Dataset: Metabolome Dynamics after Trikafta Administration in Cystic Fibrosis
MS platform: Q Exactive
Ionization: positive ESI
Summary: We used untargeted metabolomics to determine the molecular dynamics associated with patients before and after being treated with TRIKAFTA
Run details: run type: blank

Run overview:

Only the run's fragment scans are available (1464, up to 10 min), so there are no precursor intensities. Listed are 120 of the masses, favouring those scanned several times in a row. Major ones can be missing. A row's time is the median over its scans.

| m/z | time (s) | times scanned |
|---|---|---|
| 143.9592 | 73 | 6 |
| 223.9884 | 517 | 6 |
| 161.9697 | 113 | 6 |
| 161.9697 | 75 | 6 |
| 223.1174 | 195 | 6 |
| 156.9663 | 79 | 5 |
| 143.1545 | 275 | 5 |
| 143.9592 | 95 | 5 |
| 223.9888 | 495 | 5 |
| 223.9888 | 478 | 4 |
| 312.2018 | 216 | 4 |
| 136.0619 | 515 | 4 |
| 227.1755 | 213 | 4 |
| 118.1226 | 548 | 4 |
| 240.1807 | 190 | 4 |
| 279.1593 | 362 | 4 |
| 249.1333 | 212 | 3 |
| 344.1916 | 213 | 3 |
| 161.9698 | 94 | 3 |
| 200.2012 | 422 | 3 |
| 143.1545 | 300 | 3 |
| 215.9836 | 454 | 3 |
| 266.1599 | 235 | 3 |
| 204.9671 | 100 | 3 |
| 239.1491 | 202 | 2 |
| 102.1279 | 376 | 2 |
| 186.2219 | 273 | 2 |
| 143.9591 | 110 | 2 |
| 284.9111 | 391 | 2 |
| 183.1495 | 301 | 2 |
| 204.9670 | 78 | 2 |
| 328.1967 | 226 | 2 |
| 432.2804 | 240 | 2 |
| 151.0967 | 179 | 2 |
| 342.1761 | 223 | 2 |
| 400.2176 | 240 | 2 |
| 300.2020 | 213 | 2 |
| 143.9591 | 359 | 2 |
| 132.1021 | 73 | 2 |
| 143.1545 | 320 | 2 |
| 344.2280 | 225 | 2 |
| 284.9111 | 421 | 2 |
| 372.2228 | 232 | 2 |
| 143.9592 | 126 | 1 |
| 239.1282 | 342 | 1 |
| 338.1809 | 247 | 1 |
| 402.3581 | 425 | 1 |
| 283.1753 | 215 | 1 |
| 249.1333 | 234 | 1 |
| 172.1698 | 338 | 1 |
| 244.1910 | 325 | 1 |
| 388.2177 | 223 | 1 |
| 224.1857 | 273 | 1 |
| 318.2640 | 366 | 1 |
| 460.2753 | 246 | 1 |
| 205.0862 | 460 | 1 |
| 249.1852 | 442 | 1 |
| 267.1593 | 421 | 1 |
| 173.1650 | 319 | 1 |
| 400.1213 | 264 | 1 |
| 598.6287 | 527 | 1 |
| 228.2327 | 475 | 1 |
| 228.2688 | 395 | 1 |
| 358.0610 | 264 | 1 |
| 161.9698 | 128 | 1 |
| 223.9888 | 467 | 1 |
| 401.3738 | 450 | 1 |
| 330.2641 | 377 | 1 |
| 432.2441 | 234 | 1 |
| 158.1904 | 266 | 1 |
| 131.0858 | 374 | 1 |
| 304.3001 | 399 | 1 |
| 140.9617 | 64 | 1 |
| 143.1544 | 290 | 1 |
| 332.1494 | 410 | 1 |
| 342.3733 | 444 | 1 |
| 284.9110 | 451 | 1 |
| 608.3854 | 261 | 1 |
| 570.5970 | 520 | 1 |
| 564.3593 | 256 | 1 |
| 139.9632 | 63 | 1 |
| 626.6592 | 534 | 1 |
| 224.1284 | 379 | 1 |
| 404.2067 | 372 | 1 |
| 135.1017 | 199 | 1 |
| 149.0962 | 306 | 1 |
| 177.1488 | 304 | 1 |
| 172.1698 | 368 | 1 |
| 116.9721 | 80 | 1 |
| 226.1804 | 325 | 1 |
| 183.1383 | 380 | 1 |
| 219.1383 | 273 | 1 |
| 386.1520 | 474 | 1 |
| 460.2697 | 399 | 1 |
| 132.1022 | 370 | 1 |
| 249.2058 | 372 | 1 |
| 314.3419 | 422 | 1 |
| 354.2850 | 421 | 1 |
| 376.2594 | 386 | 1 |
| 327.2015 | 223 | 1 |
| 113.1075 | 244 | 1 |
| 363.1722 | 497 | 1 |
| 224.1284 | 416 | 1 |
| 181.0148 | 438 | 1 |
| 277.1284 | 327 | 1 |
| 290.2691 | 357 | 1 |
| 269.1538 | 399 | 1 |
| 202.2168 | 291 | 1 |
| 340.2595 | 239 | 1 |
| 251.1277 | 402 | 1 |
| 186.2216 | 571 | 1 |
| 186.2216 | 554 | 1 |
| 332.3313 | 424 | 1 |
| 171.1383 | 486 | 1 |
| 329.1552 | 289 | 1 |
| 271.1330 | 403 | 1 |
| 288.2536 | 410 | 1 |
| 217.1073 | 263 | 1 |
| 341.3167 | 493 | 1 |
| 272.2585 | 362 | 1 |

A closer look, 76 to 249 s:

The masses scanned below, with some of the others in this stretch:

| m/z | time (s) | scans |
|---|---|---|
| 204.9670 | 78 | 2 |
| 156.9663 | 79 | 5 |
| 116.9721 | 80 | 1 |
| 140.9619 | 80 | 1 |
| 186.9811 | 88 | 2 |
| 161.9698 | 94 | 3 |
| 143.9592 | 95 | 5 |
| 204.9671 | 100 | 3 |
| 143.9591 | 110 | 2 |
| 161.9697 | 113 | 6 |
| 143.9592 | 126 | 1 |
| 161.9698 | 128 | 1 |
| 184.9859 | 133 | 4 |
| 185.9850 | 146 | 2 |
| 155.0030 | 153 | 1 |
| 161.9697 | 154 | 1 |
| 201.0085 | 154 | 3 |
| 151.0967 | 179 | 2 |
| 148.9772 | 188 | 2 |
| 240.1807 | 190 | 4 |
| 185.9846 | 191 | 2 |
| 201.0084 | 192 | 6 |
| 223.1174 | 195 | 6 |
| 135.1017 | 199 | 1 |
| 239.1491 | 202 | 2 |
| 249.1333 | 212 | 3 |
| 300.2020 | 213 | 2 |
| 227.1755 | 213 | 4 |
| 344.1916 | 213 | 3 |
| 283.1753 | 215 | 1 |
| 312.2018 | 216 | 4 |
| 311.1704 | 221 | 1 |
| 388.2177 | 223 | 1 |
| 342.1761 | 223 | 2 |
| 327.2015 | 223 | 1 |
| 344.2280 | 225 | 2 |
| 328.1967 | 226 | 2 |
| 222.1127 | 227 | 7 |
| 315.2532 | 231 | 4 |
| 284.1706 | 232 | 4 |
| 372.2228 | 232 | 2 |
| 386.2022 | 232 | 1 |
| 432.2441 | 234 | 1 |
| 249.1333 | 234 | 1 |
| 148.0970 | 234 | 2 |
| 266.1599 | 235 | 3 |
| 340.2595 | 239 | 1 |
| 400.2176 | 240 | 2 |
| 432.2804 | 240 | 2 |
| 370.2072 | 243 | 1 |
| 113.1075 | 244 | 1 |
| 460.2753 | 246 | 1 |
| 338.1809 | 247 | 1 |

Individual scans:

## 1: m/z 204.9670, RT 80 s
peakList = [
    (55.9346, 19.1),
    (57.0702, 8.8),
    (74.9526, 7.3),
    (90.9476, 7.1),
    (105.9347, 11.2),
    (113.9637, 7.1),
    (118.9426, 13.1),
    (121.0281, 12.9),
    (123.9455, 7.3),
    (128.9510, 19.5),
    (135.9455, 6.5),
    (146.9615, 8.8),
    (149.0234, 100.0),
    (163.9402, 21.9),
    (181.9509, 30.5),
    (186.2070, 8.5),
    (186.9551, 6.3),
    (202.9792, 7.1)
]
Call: Reads as inorganic or metal-containing ion. (p = 0.80)

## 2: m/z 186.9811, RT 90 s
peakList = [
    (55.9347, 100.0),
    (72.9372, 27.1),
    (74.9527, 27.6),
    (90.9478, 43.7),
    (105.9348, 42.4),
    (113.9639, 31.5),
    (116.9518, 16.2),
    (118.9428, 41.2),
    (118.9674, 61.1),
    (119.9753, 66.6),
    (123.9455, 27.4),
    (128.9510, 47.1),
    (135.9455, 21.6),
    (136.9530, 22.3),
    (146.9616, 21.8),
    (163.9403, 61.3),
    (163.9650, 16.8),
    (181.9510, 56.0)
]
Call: Reads as inorganic or metal-containing ion. (p = 0.80)

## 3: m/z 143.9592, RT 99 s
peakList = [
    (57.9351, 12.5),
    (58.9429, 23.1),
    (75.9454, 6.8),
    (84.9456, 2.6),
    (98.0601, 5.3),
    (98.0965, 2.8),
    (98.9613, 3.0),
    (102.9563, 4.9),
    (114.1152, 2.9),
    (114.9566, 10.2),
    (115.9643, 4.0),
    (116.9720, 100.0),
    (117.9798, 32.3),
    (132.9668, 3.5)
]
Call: Reads as inorganic or metal-containing ion. (p = 0.80)

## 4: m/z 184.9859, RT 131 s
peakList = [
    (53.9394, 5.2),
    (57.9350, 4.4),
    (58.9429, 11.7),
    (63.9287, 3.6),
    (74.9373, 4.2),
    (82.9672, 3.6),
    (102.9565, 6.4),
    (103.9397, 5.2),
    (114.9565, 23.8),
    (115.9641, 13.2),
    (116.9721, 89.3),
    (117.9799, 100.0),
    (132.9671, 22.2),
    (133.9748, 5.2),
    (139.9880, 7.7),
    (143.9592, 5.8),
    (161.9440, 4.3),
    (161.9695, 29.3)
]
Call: Reads as inorganic or metal-containing ion. (p = 0.80)

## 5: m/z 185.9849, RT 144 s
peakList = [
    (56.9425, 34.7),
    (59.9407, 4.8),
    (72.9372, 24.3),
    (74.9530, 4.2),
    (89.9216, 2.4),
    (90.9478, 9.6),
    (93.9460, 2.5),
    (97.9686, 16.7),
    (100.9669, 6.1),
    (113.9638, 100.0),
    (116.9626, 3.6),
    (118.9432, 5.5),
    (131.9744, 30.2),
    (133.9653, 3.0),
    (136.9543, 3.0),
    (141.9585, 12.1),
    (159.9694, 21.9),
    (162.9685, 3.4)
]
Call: Reads as inorganic or metal-containing ion. (p = 0.80)

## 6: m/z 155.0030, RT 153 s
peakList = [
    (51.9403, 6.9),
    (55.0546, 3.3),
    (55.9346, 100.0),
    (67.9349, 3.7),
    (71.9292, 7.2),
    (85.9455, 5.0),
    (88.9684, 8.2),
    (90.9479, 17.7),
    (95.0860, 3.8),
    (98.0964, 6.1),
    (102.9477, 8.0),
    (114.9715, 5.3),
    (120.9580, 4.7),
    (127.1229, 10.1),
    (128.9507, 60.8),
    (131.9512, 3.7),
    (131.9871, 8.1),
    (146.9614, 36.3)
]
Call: Reads as inorganic or metal-containing ion. (p = 0.80)

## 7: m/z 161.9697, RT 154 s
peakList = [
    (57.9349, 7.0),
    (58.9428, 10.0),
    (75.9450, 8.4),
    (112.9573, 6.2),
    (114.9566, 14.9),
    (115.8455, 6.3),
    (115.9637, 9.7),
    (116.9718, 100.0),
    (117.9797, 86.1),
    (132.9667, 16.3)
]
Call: Reads as inorganic or metal-containing ion. (p = 0.80)

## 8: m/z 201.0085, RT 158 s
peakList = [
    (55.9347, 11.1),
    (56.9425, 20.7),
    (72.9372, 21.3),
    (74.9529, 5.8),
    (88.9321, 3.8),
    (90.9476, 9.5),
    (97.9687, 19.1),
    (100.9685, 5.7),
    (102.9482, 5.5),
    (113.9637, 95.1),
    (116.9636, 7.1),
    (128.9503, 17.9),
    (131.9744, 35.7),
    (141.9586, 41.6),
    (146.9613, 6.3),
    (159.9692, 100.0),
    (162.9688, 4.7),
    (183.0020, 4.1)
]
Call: Reads as inorganic or metal-containing ion. (p = 0.80)

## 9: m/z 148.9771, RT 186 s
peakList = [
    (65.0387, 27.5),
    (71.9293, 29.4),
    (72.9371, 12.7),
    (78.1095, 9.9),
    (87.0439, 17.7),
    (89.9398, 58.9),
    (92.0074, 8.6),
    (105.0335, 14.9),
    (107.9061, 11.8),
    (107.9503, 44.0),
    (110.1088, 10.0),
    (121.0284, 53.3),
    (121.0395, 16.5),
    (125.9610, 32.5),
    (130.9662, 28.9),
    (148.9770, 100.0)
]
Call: Reads as inorganic or metal-containing ion. (p = 0.80)

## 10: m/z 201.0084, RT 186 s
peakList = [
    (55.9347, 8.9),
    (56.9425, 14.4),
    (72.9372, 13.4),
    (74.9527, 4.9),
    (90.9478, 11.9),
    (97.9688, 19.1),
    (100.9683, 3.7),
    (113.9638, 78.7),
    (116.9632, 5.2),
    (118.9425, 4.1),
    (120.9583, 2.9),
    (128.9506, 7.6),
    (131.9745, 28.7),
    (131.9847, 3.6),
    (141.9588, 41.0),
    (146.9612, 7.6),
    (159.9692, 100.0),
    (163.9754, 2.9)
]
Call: Reads as inorganic or metal-containing ion. (p = 0.80)

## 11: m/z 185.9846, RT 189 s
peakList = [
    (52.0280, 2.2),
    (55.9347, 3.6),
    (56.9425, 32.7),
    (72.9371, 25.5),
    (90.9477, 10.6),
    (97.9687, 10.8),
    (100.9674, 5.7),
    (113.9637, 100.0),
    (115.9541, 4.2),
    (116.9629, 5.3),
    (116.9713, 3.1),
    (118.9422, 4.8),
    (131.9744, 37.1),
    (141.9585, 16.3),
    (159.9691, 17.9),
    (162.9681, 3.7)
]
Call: Reads as inorganic or metal-containing ion. (p = 0.80)

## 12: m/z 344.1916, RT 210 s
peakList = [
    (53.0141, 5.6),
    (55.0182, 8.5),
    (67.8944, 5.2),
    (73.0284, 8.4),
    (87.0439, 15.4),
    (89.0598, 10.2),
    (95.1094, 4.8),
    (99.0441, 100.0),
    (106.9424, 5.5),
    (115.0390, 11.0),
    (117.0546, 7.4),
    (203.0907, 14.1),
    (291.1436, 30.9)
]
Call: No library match. Candidate ion formulas, none certain: C13H30NO9+ 0.83. If right, neutral C13H26O9, [M+NH4]+. Under C13H30NO9+: assigned product ions: 291.1436 C13H23O7+, 117.0546 C5H9O3+, 115.0390 C5H7O3+, 99.0441 C5H7O2+, 89.0598 C4H9O2+, 87.0439 C4H7O2+, 73.0284 C3H5O2+, 55.0182 C3H3O+.

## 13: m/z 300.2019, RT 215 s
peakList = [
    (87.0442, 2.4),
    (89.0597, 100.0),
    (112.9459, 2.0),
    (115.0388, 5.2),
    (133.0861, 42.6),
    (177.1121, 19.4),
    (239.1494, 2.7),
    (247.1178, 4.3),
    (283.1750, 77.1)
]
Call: Best structure, with high confidence: Hexaethylene glycol, OCCOCCOCCOCCOCCOCCO (C12H26O7, [M+NH4]+). (p = 0.94).
Structure candidates for C12H26O7 [M+NH4]+, most likely first: 94% Hexaethylene glycol, OCCOCCOCCOCCOCCOCCO; 6% other
Peaks: 89.0597 C4H9O2+ from *CCOCCO; 115.0388 C5H7O3+; 133.0861 C6H13O3+ from *CCOCCOCCO; 283.1750 C12H27O7+

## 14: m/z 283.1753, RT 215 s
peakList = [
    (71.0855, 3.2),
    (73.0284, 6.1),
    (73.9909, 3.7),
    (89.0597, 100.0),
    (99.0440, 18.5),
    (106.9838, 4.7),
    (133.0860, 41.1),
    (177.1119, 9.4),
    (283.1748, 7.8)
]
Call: Elutes with scan 13, and together they fit one molecule, C12H26O7, as [M+NH4]+ there and [M+H]+ here. The ion is then C12H27O7+.
Peaks: 73.0284 C3H5O2+; 89.0597 C4H9O2+; 99.0440 C5H7O2+; 133.0860 C6H13O3+; 177.1119 C8H17O4+; 283.1748 precursor

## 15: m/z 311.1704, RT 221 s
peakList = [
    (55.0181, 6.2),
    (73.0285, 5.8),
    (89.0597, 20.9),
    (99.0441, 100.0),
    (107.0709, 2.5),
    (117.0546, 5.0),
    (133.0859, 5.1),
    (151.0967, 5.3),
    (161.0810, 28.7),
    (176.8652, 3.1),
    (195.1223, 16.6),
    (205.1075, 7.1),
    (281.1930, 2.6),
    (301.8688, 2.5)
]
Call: Ion C13H27O8+, likely [M+H]+ of C13H26O8; structure open. (p = 0.86).
Structure candidates for C13H26O8 [M+H]+, most likely first: 18% O=C(O)CCOCCOCCOCCOCCOCCO; 8% O=C(CCOCCOCCOCCOCCO)OCCO (in silico); 3% O=C(CCOCCOCCOCCO)OCCOCCO (in silico); 71% other
Peaks: 55.0181 C3H3O+; 73.0285 C3H5O2+; 89.0597 C4H9O2+; 99.0441 C5H7O2+; 117.0546 C5H9O3+; 133.0859 C6H13O3+; 151.0967 C6H15O4+; 161.0810 C7H13O4+; 195.1223 C8H19O5+; 205.1075 C9H17O5+

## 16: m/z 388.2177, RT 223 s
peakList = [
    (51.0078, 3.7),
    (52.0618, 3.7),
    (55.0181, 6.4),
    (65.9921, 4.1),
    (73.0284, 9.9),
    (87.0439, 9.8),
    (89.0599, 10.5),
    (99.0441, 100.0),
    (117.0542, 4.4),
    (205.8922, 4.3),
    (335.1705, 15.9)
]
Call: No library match. Candidate ion formulas, none certain: C15H34NO10+ 0.63. If right, neutral C15H30O10, [M+NH4]+. Under C15H34NO10+: fragments: 335.1705 C15H27O8+, 117.0542 C5H9O3+, 99.0441 C5H7O2+, 89.0599 C4H9O2+, 87.0439 C4H7O2+, 73.0284 C3H5O2+, 55.0181 C3H3O+.

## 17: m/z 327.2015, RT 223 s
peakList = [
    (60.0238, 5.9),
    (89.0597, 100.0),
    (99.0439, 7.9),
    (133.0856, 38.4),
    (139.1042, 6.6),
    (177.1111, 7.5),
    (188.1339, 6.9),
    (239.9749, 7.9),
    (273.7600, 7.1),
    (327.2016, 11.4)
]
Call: Best structure, with high confidence: heptaethylene glycol, OCCOCCOCCOCCOCCOCCOCCO (C14H30O8, [M+H]+). (p = 0.94). Class: Organooxygen compounds.
Structure candidates for C14H30O8 [M+H]+, most likely first: 94% heptaethylene glycol, OCCOCCOCCOCCOCCOCCOCCO; 6% other
Peaks: 89.0597 C4H9O2+ from *CCOCCO; 99.0439 C5H7O2+; 133.0856 C6H13O3+ from *CCOCCOCCO; 327.2016 precursor

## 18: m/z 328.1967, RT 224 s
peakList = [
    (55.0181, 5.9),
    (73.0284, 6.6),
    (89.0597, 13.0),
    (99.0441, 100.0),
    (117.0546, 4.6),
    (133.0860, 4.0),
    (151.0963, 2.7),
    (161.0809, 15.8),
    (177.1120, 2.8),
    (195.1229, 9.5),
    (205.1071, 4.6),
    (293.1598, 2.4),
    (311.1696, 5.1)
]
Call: Comes out with scan 15, and the two masses fit one molecule, C13H26O8, as [M+H]+ there and [M+NH4]+ here. [M+NH4]+ of C13H26O8; best candidate, uncertain: O=C(O)CCOCCOCCOCCOCCOCCO. (p = 0.58). Class: Carboxylic acids and derivatives.
Structure candidates for C13H26O8 [M+NH4]+, most likely first: 58% O=C(O)CCOCCOCCOCCOCCOCCO; 42% other
Peaks: 55.0181 C3H3O+; 73.0284 C3H5O2+; 89.0597 C4H9O2+; 99.0441 C5H7O2+; 117.0546 C5H9O3+; 161.0809 C7H13O4+; 195.1229 C8H19O5+; 311.1696 C13H27O8+

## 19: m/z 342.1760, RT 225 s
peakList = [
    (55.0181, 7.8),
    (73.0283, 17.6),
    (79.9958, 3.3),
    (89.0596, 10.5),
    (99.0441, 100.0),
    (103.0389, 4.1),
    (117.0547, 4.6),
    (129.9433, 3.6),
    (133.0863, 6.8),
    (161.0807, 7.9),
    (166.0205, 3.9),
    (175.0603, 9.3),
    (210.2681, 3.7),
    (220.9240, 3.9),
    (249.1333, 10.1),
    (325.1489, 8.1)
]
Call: Ion C13H28NO9+, likely [M+NH4]+ of C13H24O9; structure open. (p = 0.86).
Peaks: 55.0181 C3H3O+; 73.0283 C3H5O2+; 89.0596 C4H9O2+; 99.0441 C5H7O2+; 103.0389 C4H7O3+; 117.0547 C5H9O3+; 133.0863 C6H13O3+; 161.0807 C7H13O4+; 175.0603 C7H11O5+; 249.1333 C11H21O6+; 325.1489 C13H25O9+

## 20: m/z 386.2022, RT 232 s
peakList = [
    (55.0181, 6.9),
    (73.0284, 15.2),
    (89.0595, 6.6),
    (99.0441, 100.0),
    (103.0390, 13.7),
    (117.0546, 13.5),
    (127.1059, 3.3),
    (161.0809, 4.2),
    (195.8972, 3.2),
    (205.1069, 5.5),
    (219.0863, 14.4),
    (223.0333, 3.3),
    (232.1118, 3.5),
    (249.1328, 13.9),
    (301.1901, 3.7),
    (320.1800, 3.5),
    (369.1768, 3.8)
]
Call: Ion C15H32NO10+, likely [M+NH4]+ of C15H28O10; structure open. (p = 0.90). Class: Carboxylic acids and derivatives.
Peaks: 55.0181 C3H3O+; 73.0284 C3H5O2+; 89.0595 C4H9O2+; 99.0441 C5H7O2+; 103.0390 C4H7O3+; 117.0546 C5H9O3+; 161.0809 C7H13O4+; 205.1069 C9H17O5+; 249.1328 C11H21O6+

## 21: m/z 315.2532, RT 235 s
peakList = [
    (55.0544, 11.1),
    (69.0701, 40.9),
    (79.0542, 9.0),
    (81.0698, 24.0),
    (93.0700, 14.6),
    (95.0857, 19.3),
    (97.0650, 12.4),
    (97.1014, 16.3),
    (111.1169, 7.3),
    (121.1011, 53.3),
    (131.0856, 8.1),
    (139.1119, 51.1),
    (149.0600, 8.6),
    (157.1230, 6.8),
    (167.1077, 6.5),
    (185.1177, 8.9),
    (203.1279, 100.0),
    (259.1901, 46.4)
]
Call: [M+H]+, C18H34O4, CCCCOC(=O)CCCCCCCCC(=O)OCCCC, Dibutyl sebacate [level 2].
Peaks: 55.0544 C4H7+; 69.0701 C5H9+; 79.0542 C6H7+; 81.0698 C6H9+; 93.0700 C7H9+; 95.0857 C7H11+; 97.0650 C6H9O+; 97.1014 C7H13+; 111.1169 C8H15+; 121.1011 C9H13+; 131.0856 C10H11+; 139.1119 C9H15O+; 157.1230 C9H17O2+ from *CCCCC(=O)OCCCC; 185.1177 C10H17O3+; 203.1279 C10H19O4+; 259.1901 C14H27O4+ from *OC(=O)CCCCCCCCC(=O)OCCCC

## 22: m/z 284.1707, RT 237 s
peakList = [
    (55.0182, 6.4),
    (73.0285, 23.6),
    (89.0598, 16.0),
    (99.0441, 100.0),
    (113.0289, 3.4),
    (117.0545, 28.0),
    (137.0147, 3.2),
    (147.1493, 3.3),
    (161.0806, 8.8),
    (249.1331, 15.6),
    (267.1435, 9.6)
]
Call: Ion C11H26NO7+, likely [M+NH4]+ of C11H22O7; structure open. (p = 1.00).
Structure candidates for C11H22O7 [M+NH4]+, most likely first: 10% O=C(O)CCOCCOCCOCCOCCO (in silico); 5% O=C(CCOCCOCCOCCO)OCCO (in silico); 85% other
Peaks: 55.0182 C3H3O+; 73.0285 C3H5O2+; 89.0598 C4H9O2+; 99.0441 C5H7O2+; 117.0545 C5H9O3+; 249.1331 C11H21O6+; 267.1435 C11H23O7+

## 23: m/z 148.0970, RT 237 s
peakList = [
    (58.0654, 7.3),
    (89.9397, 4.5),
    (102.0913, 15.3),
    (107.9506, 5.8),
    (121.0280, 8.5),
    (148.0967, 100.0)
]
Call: Ion formula C6H14NO3+; adduct and structure open. (p = 0.99).
Peaks: 58.0654 C3H8N+; 102.0913 C5H12NO+; 148.0967 precursor

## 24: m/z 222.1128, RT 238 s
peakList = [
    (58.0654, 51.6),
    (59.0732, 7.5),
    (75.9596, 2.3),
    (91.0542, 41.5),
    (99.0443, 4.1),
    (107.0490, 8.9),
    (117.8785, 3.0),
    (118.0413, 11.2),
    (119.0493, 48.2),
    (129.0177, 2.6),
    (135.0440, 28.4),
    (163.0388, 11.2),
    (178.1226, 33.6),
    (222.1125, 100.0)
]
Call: Ion formula C12H16NO3+; adduct and structure open. (p = 1.00).
Peaks: 58.0654 C3H8N+; 91.0542 C7H7+; 99.0443 C5H7O2+; 107.0490 C7H7O+; 118.0413 C8H6O+•; 119.0493 C8H7O+; 135.0440 C8H7O2+; 163.0388 C9H7O3+; 178.1226 C11H16NO+; 222.1125 precursor

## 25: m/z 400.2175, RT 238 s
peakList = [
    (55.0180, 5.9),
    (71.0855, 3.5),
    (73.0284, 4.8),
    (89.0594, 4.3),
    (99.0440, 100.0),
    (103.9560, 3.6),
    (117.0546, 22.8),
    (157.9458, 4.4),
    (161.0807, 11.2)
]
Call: Ion C16H34NO10+, likely [M+NH4]+ of C16H30O10; structure open. (p = 0.93). Class: Carboxylic acids and derivatives.
Structure candidates for C16H30O10 [M+NH4]+, most likely first: 48% O=C(O)CCOCCOCCOCCOCCOCCOCCC(=O)O; 14% bis[2-[2-(2-hydroxyethoxy)ethoxy]ethyl] butanedioate, O=C(CCC(=O)OCCOCCOCCO)OCCOCCOCCO; 5% COC(=O)COCCOCCOCCOCCOCCOCC(=O)OC; 33% other
Peaks: 55.0180 C3H3O+; 73.0284 C3H5O2+; 89.0594 C4H9O2+; 99.0440 C5H7O2+; 117.0546 C5H9O3+; 161.0807 C7H13O4+

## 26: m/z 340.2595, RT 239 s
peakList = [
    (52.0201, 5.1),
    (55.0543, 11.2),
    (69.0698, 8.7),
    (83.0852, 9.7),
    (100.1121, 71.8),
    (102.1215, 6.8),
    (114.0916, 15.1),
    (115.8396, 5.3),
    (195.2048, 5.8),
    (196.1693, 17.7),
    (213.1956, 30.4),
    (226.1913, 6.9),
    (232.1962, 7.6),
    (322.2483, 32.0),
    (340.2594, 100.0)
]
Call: Ion C18H34N3O3+, likely [M+H]+ of C18H33N3O3; structure open. (p = 0.89).
Structure candidates for C18H33N3O3 [M+H]+, most likely first: 19% O=C1CCCCCNC(=O)CCCCC(=O)NCCCCCCN1 (in silico); 7% O=C1CCCCCNC(=O)CCCCCNC(=O)CCCCCN1; 74% other
Peaks: 55.0543 C4H7+; 69.0698 C5H9+; 83.0852 C6H11+; 100.1121 C6H14N+; 114.0916 C6H12NO+; 196.1693 C12H22NO+; 213.1956 C12H25N2O+; 226.1913 C12H24N3O+; 322.2483 C18H32N3O2+; 340.2594 precursor

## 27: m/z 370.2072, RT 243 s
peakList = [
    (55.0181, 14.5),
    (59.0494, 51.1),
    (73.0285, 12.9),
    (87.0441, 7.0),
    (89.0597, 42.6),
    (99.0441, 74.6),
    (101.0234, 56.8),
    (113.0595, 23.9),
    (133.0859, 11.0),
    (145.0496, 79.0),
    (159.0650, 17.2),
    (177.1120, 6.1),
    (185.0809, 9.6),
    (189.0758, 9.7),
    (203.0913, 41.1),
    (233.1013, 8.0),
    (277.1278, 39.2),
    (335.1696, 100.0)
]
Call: Ion C15H32NO9+, likely [M+NH4]+ of C15H28O9; structure open. (p = 0.98).
Peaks: 55.0181 C3H3O+; 59.0494 C3H7O+; 73.0285 C3H5O2+; 87.0441 C4H7O2+; 89.0597 C4H9O2+; 99.0441 C5H7O2+; 101.0234 C4H5O3+; 113.0595 C6H9O2+; 133.0859 C6H13O3+; 145.0496 C6H9O4+; 159.0650 C7H11O4+; 177.1120 C8H17O4+; 185.0809 C9H13O4+; 189.0758 C8H13O5+; 203.0913 C9H15O5+; 277.1278 C12H21O7+; 335.1696 C15H27O8+

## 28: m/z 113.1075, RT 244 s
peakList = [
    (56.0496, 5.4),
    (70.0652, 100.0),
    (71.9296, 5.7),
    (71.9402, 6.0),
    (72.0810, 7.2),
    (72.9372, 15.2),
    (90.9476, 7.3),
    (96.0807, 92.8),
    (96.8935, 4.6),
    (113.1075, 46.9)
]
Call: Ion C6H13N2+, likely [M+H]+ of C6H12N2; structure open. (p = 0.94).
Peaks: 56.0496 C3H6N+; 70.0652 C4H8N+; 72.0810 C4H10N+; 96.0807 C6H10N+; 113.1075 precursor

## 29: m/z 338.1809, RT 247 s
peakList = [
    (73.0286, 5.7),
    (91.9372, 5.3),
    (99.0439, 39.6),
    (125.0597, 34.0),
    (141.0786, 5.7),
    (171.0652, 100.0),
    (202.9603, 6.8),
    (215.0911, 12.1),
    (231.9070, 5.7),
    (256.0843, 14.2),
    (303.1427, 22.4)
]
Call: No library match. No formula scored well. Mass differences fit H2O + NH3 to 303.1427.

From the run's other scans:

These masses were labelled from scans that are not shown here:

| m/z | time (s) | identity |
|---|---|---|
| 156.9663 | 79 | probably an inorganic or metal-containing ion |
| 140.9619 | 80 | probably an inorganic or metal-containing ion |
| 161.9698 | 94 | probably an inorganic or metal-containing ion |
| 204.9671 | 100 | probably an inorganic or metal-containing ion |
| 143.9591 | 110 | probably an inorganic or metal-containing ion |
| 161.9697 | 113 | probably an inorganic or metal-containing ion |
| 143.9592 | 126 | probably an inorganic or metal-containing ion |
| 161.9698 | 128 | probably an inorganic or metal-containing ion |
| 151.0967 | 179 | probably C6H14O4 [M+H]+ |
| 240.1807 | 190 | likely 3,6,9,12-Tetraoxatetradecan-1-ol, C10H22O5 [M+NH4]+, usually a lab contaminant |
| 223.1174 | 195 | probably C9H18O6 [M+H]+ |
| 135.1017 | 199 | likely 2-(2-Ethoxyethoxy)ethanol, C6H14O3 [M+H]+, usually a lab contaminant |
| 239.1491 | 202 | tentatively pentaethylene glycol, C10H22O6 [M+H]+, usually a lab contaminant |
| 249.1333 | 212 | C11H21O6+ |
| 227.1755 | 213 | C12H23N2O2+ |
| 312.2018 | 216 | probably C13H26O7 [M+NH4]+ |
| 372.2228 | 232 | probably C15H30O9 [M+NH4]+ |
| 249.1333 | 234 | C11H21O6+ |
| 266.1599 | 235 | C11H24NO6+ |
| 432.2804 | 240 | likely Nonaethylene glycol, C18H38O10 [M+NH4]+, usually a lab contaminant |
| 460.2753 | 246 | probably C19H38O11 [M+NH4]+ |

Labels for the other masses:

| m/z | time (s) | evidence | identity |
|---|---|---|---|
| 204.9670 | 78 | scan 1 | probably an inorganic or metal-containing ion |
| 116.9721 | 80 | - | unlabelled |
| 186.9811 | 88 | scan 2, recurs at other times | probably an inorganic or metal-containing ion (perhaps background, or a peak's tail) |
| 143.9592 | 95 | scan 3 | probably an inorganic or metal-containing ion |
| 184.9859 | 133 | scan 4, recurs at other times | probably an inorganic or metal-containing ion (perhaps background, or a peak's tail) |
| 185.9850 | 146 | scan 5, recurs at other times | probably an inorganic or metal-containing ion (perhaps background, or a peak's tail) |
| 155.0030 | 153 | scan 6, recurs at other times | probably an inorganic or metal-containing ion (perhaps background, or a peak's tail) |
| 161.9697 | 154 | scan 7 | probably an inorganic or metal-containing ion |
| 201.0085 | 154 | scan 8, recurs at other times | probably an inorganic or metal-containing ion (perhaps background, or a peak's tail) |
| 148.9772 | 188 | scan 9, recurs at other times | probably an inorganic or metal-containing ion (perhaps background, or a peak's tail) |
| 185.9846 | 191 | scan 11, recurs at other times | probably an inorganic or metal-containing ion (perhaps background, or a peak's tail) |
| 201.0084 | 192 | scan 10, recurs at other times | probably an inorganic or metal-containing ion (perhaps background, or a peak's tail) |
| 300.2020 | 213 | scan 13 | Hexaethylene glycol, C12H26O7 [M+NH4]+, usually a lab contaminant |
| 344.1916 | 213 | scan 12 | unlabelled |
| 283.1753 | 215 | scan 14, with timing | probably [M+H]+ of the molecule that gives 300.2020 (Hexaethylene glycol), usually a lab contaminant |
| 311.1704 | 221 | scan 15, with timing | probably [M+H]+ of the molecule that gives 328.1967 (tentatively O=C(O)CCOCCOCCOCCOCCOCCO), usually a lab contaminant |
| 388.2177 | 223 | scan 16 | unlabelled |
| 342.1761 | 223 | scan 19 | probably C13H24O9 [M+NH4]+ |
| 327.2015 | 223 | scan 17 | heptaethylene glycol, C14H30O8 [M+H]+, usually a lab contaminant |
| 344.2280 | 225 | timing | probably [M+NH4]+ of the molecule that gives 327.2015 (heptaethylene glycol), usually a lab contaminant |
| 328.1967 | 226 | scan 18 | tentatively O=C(O)CCOCCOCCOCCOCCOCCO, C13H26O8 [M+NH4]+, usually a lab contaminant |
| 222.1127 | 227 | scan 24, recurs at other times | C12H16NO3+ (perhaps background, or a peak's tail) |
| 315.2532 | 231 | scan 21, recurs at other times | putatively Dibutyl sebacate, C18H34O4 [M+H]+, usually a lab contaminant (perhaps background, or a peak's tail) |
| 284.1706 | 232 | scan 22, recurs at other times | probably C11H22O7 [M+NH4]+ (perhaps background, or a peak's tail) |
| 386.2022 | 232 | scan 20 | probably C15H28O10 [M+NH4]+ |
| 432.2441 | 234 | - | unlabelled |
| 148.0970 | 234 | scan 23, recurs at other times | C6H14NO3+ (perhaps background, or a peak's tail) |
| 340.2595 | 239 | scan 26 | probably C18H33N3O3 [M+H]+ |
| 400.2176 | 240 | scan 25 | probably C16H30O10 [M+NH4]+ |
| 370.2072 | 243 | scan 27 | probably C15H28O9 [M+NH4]+ |
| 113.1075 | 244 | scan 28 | probably C6H12N2 [M+H]+ |
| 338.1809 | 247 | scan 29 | unlabelled |

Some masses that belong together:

- At 213 s, 2 masses probably come from one molecule, Hexaethylene glycol (C12H26O7), usually a lab contaminant: 300.2020 [M+NH4]+ and 283.1753 [M+H]+.
- At 223 s, 2 masses probably come from one molecule, heptaethylene glycol (C14H30O8), usually a lab contaminant: 327.2015 [M+H]+ and 344.2280 [M+NH4]+.
- At 226 s, 2 masses probably come from one molecule, tentatively O=C(O)CCOCCOCCOCCOCCOCCO (C13H26O8), usually a lab contaminant: 328.1967 [M+NH4]+ and 311.1704 [M+H]+.